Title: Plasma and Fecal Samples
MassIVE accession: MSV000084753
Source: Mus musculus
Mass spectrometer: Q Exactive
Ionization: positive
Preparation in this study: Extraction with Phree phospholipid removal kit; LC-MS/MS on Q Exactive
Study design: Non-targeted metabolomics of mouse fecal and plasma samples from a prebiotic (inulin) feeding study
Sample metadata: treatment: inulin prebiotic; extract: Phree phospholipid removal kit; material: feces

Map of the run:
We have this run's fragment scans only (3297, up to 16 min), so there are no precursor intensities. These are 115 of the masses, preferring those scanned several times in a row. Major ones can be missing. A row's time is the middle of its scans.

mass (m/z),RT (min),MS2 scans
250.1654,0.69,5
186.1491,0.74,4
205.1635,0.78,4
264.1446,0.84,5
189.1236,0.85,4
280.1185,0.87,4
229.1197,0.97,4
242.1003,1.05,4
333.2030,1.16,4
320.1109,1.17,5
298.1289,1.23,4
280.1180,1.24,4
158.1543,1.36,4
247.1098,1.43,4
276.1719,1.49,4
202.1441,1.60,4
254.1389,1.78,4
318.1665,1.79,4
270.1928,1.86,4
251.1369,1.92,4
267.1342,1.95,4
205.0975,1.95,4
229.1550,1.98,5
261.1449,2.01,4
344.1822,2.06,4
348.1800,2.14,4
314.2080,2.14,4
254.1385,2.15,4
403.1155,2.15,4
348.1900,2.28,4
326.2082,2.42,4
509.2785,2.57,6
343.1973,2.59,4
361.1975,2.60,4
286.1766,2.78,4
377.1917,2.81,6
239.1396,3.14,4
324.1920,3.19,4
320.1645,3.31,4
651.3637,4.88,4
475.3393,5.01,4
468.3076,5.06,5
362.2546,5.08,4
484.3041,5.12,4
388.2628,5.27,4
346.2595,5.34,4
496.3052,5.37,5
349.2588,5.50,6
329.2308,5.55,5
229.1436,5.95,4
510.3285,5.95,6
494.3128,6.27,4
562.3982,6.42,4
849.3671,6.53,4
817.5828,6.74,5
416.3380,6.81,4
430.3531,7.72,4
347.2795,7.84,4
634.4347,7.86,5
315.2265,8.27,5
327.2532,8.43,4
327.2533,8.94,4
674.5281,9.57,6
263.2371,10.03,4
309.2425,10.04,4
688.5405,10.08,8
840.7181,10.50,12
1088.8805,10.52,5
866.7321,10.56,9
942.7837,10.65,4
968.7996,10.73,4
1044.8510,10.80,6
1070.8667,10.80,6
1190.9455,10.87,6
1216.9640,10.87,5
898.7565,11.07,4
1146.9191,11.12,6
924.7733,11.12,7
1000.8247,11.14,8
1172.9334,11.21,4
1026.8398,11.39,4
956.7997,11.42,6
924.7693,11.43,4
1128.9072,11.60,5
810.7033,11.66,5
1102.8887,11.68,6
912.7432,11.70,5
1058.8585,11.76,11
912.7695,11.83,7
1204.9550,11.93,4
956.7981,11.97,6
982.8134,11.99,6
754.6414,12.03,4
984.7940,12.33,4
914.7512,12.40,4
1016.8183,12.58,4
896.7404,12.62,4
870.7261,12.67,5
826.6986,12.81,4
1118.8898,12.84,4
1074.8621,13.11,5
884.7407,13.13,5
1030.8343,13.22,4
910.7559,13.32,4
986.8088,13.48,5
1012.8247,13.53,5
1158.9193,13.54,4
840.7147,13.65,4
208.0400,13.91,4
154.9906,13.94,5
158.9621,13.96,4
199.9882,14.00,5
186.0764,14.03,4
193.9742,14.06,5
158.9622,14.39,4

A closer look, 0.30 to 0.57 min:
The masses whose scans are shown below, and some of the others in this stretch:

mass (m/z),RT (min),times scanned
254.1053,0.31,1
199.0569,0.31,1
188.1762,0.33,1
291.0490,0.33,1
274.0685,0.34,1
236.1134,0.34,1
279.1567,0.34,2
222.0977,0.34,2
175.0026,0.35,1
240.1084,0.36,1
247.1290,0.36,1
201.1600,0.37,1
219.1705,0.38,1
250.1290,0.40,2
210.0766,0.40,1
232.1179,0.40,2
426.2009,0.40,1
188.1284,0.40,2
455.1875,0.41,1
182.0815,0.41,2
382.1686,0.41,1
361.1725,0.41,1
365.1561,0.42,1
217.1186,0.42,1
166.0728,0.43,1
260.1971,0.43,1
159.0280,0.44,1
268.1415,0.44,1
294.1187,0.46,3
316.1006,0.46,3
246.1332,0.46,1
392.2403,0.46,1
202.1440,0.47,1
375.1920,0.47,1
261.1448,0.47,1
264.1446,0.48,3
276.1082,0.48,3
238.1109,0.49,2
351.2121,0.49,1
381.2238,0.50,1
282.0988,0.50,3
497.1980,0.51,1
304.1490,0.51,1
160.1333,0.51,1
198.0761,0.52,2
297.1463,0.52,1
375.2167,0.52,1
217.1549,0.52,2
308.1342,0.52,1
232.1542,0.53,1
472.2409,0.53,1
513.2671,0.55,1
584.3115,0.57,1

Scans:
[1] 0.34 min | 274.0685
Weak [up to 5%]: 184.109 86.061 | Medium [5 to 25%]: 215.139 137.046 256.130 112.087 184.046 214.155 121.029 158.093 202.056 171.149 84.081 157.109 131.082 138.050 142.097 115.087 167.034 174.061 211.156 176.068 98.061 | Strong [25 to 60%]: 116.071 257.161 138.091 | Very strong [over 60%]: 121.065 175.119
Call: Ion formula C9H17KNO6+; adduct and structure open. Another ion of the same compound would help confirm this.

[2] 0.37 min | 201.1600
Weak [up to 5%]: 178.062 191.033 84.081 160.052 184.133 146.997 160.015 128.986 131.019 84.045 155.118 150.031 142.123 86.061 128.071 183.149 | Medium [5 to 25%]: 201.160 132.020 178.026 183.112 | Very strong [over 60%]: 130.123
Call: C10H21N2O2+; most likely C10H20N2O2 as [M+H]+. No structure assigned. Confidence 0.83.
Peak assignments:
  84.081 C5H10N+
  130.123 C7H16NO+ (C3H5NO lost)
  201.160 C10H21N2O2+ (precursor)

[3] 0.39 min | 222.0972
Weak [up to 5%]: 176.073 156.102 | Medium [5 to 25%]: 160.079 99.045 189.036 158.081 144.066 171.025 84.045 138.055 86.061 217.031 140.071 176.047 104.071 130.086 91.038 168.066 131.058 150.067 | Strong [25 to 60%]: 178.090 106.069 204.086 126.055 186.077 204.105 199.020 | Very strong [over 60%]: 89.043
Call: Tentative composition C8H16NO6+. Some main peaks are unassigned, so the spectrum may be mixed.

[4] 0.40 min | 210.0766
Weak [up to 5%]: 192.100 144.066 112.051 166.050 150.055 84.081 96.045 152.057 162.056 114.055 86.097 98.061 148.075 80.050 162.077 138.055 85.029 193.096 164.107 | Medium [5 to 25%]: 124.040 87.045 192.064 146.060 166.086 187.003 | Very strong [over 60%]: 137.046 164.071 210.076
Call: C10H12NO4+; most likely C10H11NO4 as [M+H]+. No structure assigned. Confidence 0.76.
Peak assignments:
  87.045 C4H7O2+
  124.040 C6H6NO2+ (C4H6O2 lost)
  144.066 C6H10NO3+ (C4H2O lost)
  146.060 C9H8NO+ (CH2O2 + H2O lost)
  150.055 C8H8NO2+ (C2H4O2 lost)
  164.071 C9H10NO2+ (CH2O2 lost)
  166.050 C8H8NO3+ (C2H4O lost)
  166.086 C9H12NO2+ (CO2 lost)
  210.076 C10H12NO4+ (precursor)

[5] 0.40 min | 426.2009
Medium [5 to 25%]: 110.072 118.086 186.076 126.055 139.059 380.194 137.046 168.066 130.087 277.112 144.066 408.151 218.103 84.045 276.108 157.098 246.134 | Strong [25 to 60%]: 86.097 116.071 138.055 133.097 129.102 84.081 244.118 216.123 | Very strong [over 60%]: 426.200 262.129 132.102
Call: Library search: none. No formula scored well. Precursor loses CH2O2 to 380.194. Small ions: 157.098 C7H13N2O2+, 144.066 C6H10NO3+, 133.097 C5H13N2O2+, 130.087 C6H12NO2+, 126.055 C6H8NO2+, 118.086 C5H12NO2+, 116.071 C5H10NO2+, 86.097 C5H12N+, 84.081 C5H10N+, 84.045 C4H6NO+.

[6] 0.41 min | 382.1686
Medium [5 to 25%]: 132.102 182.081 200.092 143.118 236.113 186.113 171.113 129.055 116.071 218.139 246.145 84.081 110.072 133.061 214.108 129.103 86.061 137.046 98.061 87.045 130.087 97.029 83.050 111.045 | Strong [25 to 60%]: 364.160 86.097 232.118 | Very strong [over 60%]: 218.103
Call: Tentative composition C15H28NO10+. A better scan would help confirm this. Confidence 0.55.
Peak assignments:
  83.050 C5H7O+
  84.081 C5H10N+
  86.061 C4H8NO+
  86.097 C5H12N+
  87.045 C4H7O2+
  97.029 C5H5O2+
  98.061 C5H8NO+
  111.045 C6H7O2+
  116.071 C5H10NO2+
  129.055 C6H9O3+
  130.087 C6H12NO2+
  132.102 C6H14NO2+
  182.081 C9H12NO3+
  186.113 C9H16NO3+
  200.092 C9H14NO4+
  214.108 C10H16NO4+
  218.103 C9H16NO5+
  218.139 C10H20NO4+
  232.118 C10H18NO5+
  236.113 C9H18NO6+
  364.160 C15H26NO9+ (H2O lost)

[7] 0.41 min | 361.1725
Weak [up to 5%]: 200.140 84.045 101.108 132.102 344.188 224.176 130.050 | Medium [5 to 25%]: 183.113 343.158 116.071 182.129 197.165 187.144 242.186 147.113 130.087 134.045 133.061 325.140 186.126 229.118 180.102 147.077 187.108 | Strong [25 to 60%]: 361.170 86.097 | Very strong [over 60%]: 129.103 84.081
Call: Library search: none. Formula candidates: C14H25N4O7+ 0.22. Small ions: 147.113 C6H15N2O2+, 147.077 C5H11N2O3+, 116.071 C5H10NO2+, 86.097 C5H12N+, 84.081 C5H10N+.

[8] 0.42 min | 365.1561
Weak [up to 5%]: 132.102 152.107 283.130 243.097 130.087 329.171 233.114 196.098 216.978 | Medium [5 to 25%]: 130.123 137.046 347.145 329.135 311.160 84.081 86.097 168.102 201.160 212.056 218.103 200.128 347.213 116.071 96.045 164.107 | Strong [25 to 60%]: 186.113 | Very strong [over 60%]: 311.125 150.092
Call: C14H25N2O9+; most likely C14H24N2O9 as [M+H]+. No structure assigned. A better scan would help confirm this. Confidence 0.88.
Peak assignments:
  84.081 C5H10N+
  86.097 C5H12N+
  96.045 C5H6NO+
  116.071 C5H10NO2+
  130.087 C6H12NO2+
  130.123 C7H16NO+
  132.102 C6H14NO2+
  150.092 C9H12NO+
  152.107 C9H14NO+
  164.107 C10H14NO+
  168.102 C9H14NO2+
  186.113 C9H16NO3+
  200.128 C10H18NO3+
  201.160 C10H21N2O2+
  218.103 C9H16NO5+
  243.097 C10H15N2O5+
  283.130 C13H19N2O5+
  311.125 C14H19N2O6+ (3 H2O lost)
  329.135 C14H21N2O7+ (2 H2O lost)
  347.145 C14H23N2O8+ (H2O lost)

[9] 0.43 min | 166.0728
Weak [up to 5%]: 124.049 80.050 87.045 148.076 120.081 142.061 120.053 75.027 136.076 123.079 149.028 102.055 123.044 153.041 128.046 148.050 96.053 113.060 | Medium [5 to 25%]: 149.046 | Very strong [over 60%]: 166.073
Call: C6H8N5O+; most likely C6H7N5O as [M+H]+. No structure assigned.

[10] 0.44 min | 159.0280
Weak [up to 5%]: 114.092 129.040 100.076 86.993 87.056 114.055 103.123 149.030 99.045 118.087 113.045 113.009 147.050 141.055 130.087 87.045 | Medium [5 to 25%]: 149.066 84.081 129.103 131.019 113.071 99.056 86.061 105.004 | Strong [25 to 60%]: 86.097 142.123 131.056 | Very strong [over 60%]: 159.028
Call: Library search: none. No formula scored well.

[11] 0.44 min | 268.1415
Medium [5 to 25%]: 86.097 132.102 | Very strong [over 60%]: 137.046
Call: C11H18N5O3+; most likely C11H17N5O3 as [M+H]+. No structure assigned. Confidence 0.90. Class: Carboxylic acids and derivatives.
Peak assignments:
  86.097 C5H12N+
  132.102 C6H14NO2+
  137.046 C5H5N4O+

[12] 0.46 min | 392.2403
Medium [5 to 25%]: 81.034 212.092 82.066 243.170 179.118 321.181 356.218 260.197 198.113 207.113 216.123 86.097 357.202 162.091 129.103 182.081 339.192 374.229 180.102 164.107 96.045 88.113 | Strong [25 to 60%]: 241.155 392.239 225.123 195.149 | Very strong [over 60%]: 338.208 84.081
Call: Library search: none. Formula candidates: C17H34N3O7+ 0.42. Precursor loses 3 H2O to 338.208, C5H8O4 to 260.197. Small ions: 96.045 C5H6NO+, 88.113 C5H14N+, 86.097 C5H12N+, 84.081 C5H10N+, 82.066 C5H8N+, 81.034 C5H5O+.

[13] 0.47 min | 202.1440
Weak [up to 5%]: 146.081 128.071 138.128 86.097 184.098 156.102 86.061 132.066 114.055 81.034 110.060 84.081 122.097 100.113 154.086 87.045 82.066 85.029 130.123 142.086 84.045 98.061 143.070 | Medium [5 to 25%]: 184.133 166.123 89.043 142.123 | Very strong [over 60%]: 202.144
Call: Tentative composition C10H20NO3+. Confidence 0.86.
Peak assignments:
  81.034 C5H5O+
  82.066 C5H8N+
  84.045 C4H6NO+
  84.081 C5H10N+
  85.029 C4H5O2+
  86.061 C4H8NO+
  86.097 C5H12N+
  87.045 C4H7O2+
  98.061 C5H8NO+
  100.113 C6H14N+
  110.060 C6H8NO+
  114.055 C5H8NO2+ (C5H12O lost)
  122.097 C8H12N+
  128.071 C6H10NO2+ (C4H10O lost)
  130.123 C7H16NO+ (C3H4O2 lost)
  132.066 C5H10NO3+ (C5H10 lost)
  138.128 C9H16N+ (CH2O2 + H2O lost)
  142.086 C7H12NO2+ (C3H8O lost)
  142.123 C8H16NO+ (C2H4O2 lost)
  143.070 C7H11O3+ (C3H9N lost)
  146.081 C6H12NO3+ (C4H8 lost)
  154.086 C8H12NO2+
  156.102 C8H14NO2+ (C2H6O lost)
  166.123 C10H16NO+ (2 H2O lost)
  184.133 C10H18NO2+ (H2O lost)
  202.144 C10H20NO3+ (precursor)

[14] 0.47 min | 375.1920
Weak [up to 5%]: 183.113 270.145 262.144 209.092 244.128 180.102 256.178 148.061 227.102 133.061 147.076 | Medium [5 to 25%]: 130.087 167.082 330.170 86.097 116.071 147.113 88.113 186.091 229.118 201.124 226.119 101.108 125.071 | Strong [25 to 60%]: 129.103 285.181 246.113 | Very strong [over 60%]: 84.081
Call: Tentative composition C20H27N2O5+. Confidence 0.58.
Peak assignments:
  84.081 C5H10N+
  86.097 C5H12N+
  88.113 C5H14N+
  101.108 C5H13N2+
  116.071 C5H10NO2+
  125.071 C6H9N2O+
  129.103 C6H13N2O+
  130.087 C6H12NO2+
  147.113 C6H15N2O2+
  148.061 C5H10NO4+
  167.082 C8H11N2O2+
  180.102 C10H14NO2+
  183.113 C9H15N2O2+
  186.091 C12H12NO+
  201.124 C9H17N2O3+
  209.092 C10H13N2O3+
  229.118 C10H17N2O4+
  246.113 C14H16NO3+
  262.144 C15H20NO3+
  330.170 C19H24NO4+ (CH3NO lost)

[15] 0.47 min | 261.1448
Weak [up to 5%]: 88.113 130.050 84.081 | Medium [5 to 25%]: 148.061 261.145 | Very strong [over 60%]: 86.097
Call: [M+H]+ of C11H20N2O5; probably Leu-Glu, CC(C)CC(N)C(=O)NC(CCC(=O)O)C(=O)O or a near isomer. Confidence 0.88. Class: Carboxylic acids and derivatives.
Peak assignments:
  86.097 C5H12N+
  88.113 C5H14N+
  130.050 C5H8NO3+
  148.061 C5H10NO4+
  261.145 C11H21N2O5+ (precursor)

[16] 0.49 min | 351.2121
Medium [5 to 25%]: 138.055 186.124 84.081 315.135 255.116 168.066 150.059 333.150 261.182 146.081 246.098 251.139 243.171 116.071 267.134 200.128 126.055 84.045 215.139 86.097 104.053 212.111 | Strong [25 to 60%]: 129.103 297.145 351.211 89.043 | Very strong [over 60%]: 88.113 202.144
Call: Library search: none. No formula scored well. Small ions: 146.081 C6H12NO3+, 116.071 C5H10NO2+, 88.113 C5H14N+, 86.097 C5H12N+, 84.081 C5H10N+, 84.045 C4H6NO+.

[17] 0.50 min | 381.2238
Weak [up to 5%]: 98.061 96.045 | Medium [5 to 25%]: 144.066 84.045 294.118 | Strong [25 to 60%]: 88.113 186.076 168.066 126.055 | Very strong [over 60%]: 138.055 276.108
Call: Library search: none. No formula scored well. Small ions: 144.066 C6H10NO3+, 88.113 C5H14N+, 84.045 C4H6NO+.

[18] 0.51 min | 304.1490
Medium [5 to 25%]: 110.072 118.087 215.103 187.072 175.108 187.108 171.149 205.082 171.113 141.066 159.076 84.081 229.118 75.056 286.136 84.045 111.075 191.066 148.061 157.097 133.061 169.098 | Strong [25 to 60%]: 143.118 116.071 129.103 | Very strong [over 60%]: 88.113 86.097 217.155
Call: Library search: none. Formula candidates: C12H22N3O6+ 0.66. If right, neutral C12H21N3O6, [M+H]+. Under C12H22N3O6+: peaks explained: 229.118 C10H17N2O4+, 217.155 C10H21N2O3+, 215.103 C9H15N2O4+, 205.082 C7H13N2O5+, 191.066 C6H11N2O5+, 187.108 C8H15N2O3+, 187.072 C7H11N2O4+, 175.108 C7H15N2O3+, 171.149 C9H19N2O+, 171.113 C8H15N2O2+, 169.098 C8H13N2O2+, 159.076 C6H11N2O3+, 157.097 C7H13N2O2+, 148.061 C5H10NO4+, 143.118 C7H15N2O+, 141.066 C6H9N2O2+, 133.061 C4H9N2O3+, 129.103 C6H13N2O+, 118.087 C5H12NO2+, 116.071 C5H10NO2+, 110.072 C5H8N3+, 88.113 C5H14N+, 86.097 C5H12N+, 84.081 C5H10N+, 84.045 C4H6NO+, 75.056 C2H7N2O+.

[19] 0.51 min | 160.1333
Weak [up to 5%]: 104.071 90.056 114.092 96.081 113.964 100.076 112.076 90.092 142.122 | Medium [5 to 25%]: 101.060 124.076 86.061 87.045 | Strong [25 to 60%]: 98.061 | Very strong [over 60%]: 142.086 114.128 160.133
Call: Ion formula C8H18NO2+; adduct and structure open. Confidence 1.00.
Peak assignments:
  86.061 C4H8NO+ (C4H10O lost)
  87.045 C4H7O2+ (C4H11N lost)
  98.061 C5H8NO+
  101.060 C5H9O2+ (C3H9N lost)
  104.071 C4H10NO2+ (C4H8 lost)
  114.128 C7H16N+ (CH2O2 lost)
  160.133 C8H18NO2+ (precursor)

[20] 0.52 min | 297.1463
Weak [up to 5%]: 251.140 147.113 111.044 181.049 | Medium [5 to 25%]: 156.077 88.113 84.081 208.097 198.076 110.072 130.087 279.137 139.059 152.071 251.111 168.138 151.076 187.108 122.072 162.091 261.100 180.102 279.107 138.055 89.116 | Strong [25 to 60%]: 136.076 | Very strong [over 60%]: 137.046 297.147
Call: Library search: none. No formula scored well. Small ions: 152.071 C8H10NO2+, 138.055 C7H8NO2+, 130.087 C6H12NO2+, 88.113 C5H14N+, 84.081 C5H10N+.

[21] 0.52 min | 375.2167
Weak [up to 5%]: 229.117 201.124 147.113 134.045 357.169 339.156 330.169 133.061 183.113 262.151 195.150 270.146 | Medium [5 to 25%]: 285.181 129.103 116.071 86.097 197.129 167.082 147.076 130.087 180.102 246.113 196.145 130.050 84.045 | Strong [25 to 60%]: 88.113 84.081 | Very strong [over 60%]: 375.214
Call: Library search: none. No formula scored well. Small ions: 147.113 C6H15N2O2+, 147.076 C5H11N2O3+, 130.050 C5H8NO3+, 129.103 C6H13N2O+, 116.071 C5H10NO2+, 88.113 C5H14N+, 86.097 C5H12N+, 84.081 C5H10N+, 84.045 C4H6NO+.

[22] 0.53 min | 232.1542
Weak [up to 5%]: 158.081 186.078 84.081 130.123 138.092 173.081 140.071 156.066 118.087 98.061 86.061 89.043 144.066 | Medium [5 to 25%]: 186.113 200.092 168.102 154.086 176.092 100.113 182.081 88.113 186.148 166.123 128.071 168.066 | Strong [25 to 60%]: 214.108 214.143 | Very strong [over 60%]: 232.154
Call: Tentative composition C11H22NO4+. Confidence 0.59.
Peak assignments:
  84.081 C5H10N+
  86.061 C4H8NO+
  88.113 C5H14N+
  98.061 C5H8NO+
  100.113 C6H14N+
  118.087 C5H12NO2+
  128.071 C6H10NO2+
  130.123 C7H16NO+
  138.092 C8H12NO+
  144.066 C6H10NO3+ (C5H12O lost)
  154.086 C8H12NO2+
  158.081 C7H12NO3+ (C4H10O lost)
  166.123 C10H16NO+
  168.102 C9H14NO2+
  173.081 C8H13O4+ (C3H9N lost)
  176.092 C7H14NO4+ (C4H8 lost)
  186.113 C9H16NO3+ (C2H6O lost)
  186.148 C10H20NO2+ (CH2O2 lost)
  214.143 C11H20NO3+ (H2O lost)
  232.154 C11H22NO4+ (precursor)

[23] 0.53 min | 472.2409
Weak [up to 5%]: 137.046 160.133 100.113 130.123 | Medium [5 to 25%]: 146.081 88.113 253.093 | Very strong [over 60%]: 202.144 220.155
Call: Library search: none. Formula candidates: C19H38NO12+ 0.30. Small ions: 146.081 C6H12NO3+, 88.113 C5H14N+.

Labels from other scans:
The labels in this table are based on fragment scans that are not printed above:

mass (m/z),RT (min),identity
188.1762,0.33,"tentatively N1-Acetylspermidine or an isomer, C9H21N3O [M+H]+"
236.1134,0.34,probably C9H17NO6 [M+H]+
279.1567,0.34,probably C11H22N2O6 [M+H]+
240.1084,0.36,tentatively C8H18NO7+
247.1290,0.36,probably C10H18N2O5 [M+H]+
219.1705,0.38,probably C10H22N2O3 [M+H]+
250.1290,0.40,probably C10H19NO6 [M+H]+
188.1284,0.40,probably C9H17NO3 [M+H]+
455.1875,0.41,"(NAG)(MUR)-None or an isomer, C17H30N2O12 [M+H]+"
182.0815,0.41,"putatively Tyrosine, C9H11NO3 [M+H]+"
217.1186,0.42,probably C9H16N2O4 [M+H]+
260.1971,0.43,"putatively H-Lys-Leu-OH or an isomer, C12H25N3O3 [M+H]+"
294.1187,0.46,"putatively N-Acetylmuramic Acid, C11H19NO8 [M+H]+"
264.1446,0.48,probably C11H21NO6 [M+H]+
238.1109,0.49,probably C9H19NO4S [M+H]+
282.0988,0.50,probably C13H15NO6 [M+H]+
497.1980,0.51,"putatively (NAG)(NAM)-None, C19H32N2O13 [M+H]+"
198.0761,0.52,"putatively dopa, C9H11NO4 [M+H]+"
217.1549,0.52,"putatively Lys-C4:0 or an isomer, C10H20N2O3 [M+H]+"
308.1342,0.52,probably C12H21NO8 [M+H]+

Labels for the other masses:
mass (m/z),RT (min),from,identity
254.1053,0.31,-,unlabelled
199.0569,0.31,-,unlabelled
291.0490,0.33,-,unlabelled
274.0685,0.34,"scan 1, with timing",probably [M+K]+ of the molecule that gives 236.1134 (C9H17NO6)
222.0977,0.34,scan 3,tentatively C8H16NO6+ (the spectrum may be mixed)
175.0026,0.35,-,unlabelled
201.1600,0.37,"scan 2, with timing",probably [M+H-H2O]+ of the molecule that gives 219.1705 (C10H22N2O3)
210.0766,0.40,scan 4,probably C10H11NO4 [M+H]+
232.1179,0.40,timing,probably [M+H-H2O]+ of the molecule that gives 250.1290 (C10H19NO6)
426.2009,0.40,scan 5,unlabelled
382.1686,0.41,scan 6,tentatively C15H28NO10+
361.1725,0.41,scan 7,unlabelled
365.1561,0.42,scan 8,probably C14H24N2O9 [M+H]+
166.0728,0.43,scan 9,probably C6H7N5O [M+H]+
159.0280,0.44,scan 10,unlabelled
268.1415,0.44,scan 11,probably C11H17N5O3 [M+H]+
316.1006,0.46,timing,probably [M+Na]+ of the molecule that gives 294.1187 (putatively N-Acetylmuramic Acid)
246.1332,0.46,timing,probably [M+H-H2O]+ of the molecule that gives 264.1446 (C11H21NO6)
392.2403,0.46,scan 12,unlabelled
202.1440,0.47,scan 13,tentatively C10H20NO3+
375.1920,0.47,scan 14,tentatively C20H27N2O5+
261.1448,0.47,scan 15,"likely Leu-Glu or an isomer, C11H20N2O5 [M+H]+"
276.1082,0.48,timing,probably [M+H-H2O]+ of the molecule that gives 294.1187 (putatively N-Acetylmuramic Acid)
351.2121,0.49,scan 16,unlabelled
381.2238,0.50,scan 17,unlabelled
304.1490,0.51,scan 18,unlabelled
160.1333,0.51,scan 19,C8H18NO2+
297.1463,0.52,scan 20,unlabelled
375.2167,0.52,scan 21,unlabelled
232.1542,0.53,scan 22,tentatively C11H22NO4+
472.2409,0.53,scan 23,unlabelled
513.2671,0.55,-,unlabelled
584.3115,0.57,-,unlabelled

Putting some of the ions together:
- At 0.34 min, 2 masses probably come from one molecule, C9H17NO6: 236.1134 [M+H]+ and 274.0685 [M+K]+.
- At 0.38 min, 2 masses probably come from one molecule, C10H22N2O3: 219.1705 [M+H]+ and 201.1600 [M+H-H2O]+.
- At 0.40 min, 2 masses probably come from one molecule, C10H19NO6: 250.1290 [M+H]+ and 232.1179 [M+H-H2O]+.
- At 0.46 min, 3 masses probably come from one molecule, putatively N-Acetylmuramic Acid (C11H19NO8): 294.1187 [M+H]+, 316.1006 [M+Na]+ and 276.1082 [M+H-H2O]+.
- At 0.48 min, 2 masses probably come from one molecule, C11H21NO6: 264.1446 [M+H]+ and 246.1332 [M+H-H2O]+.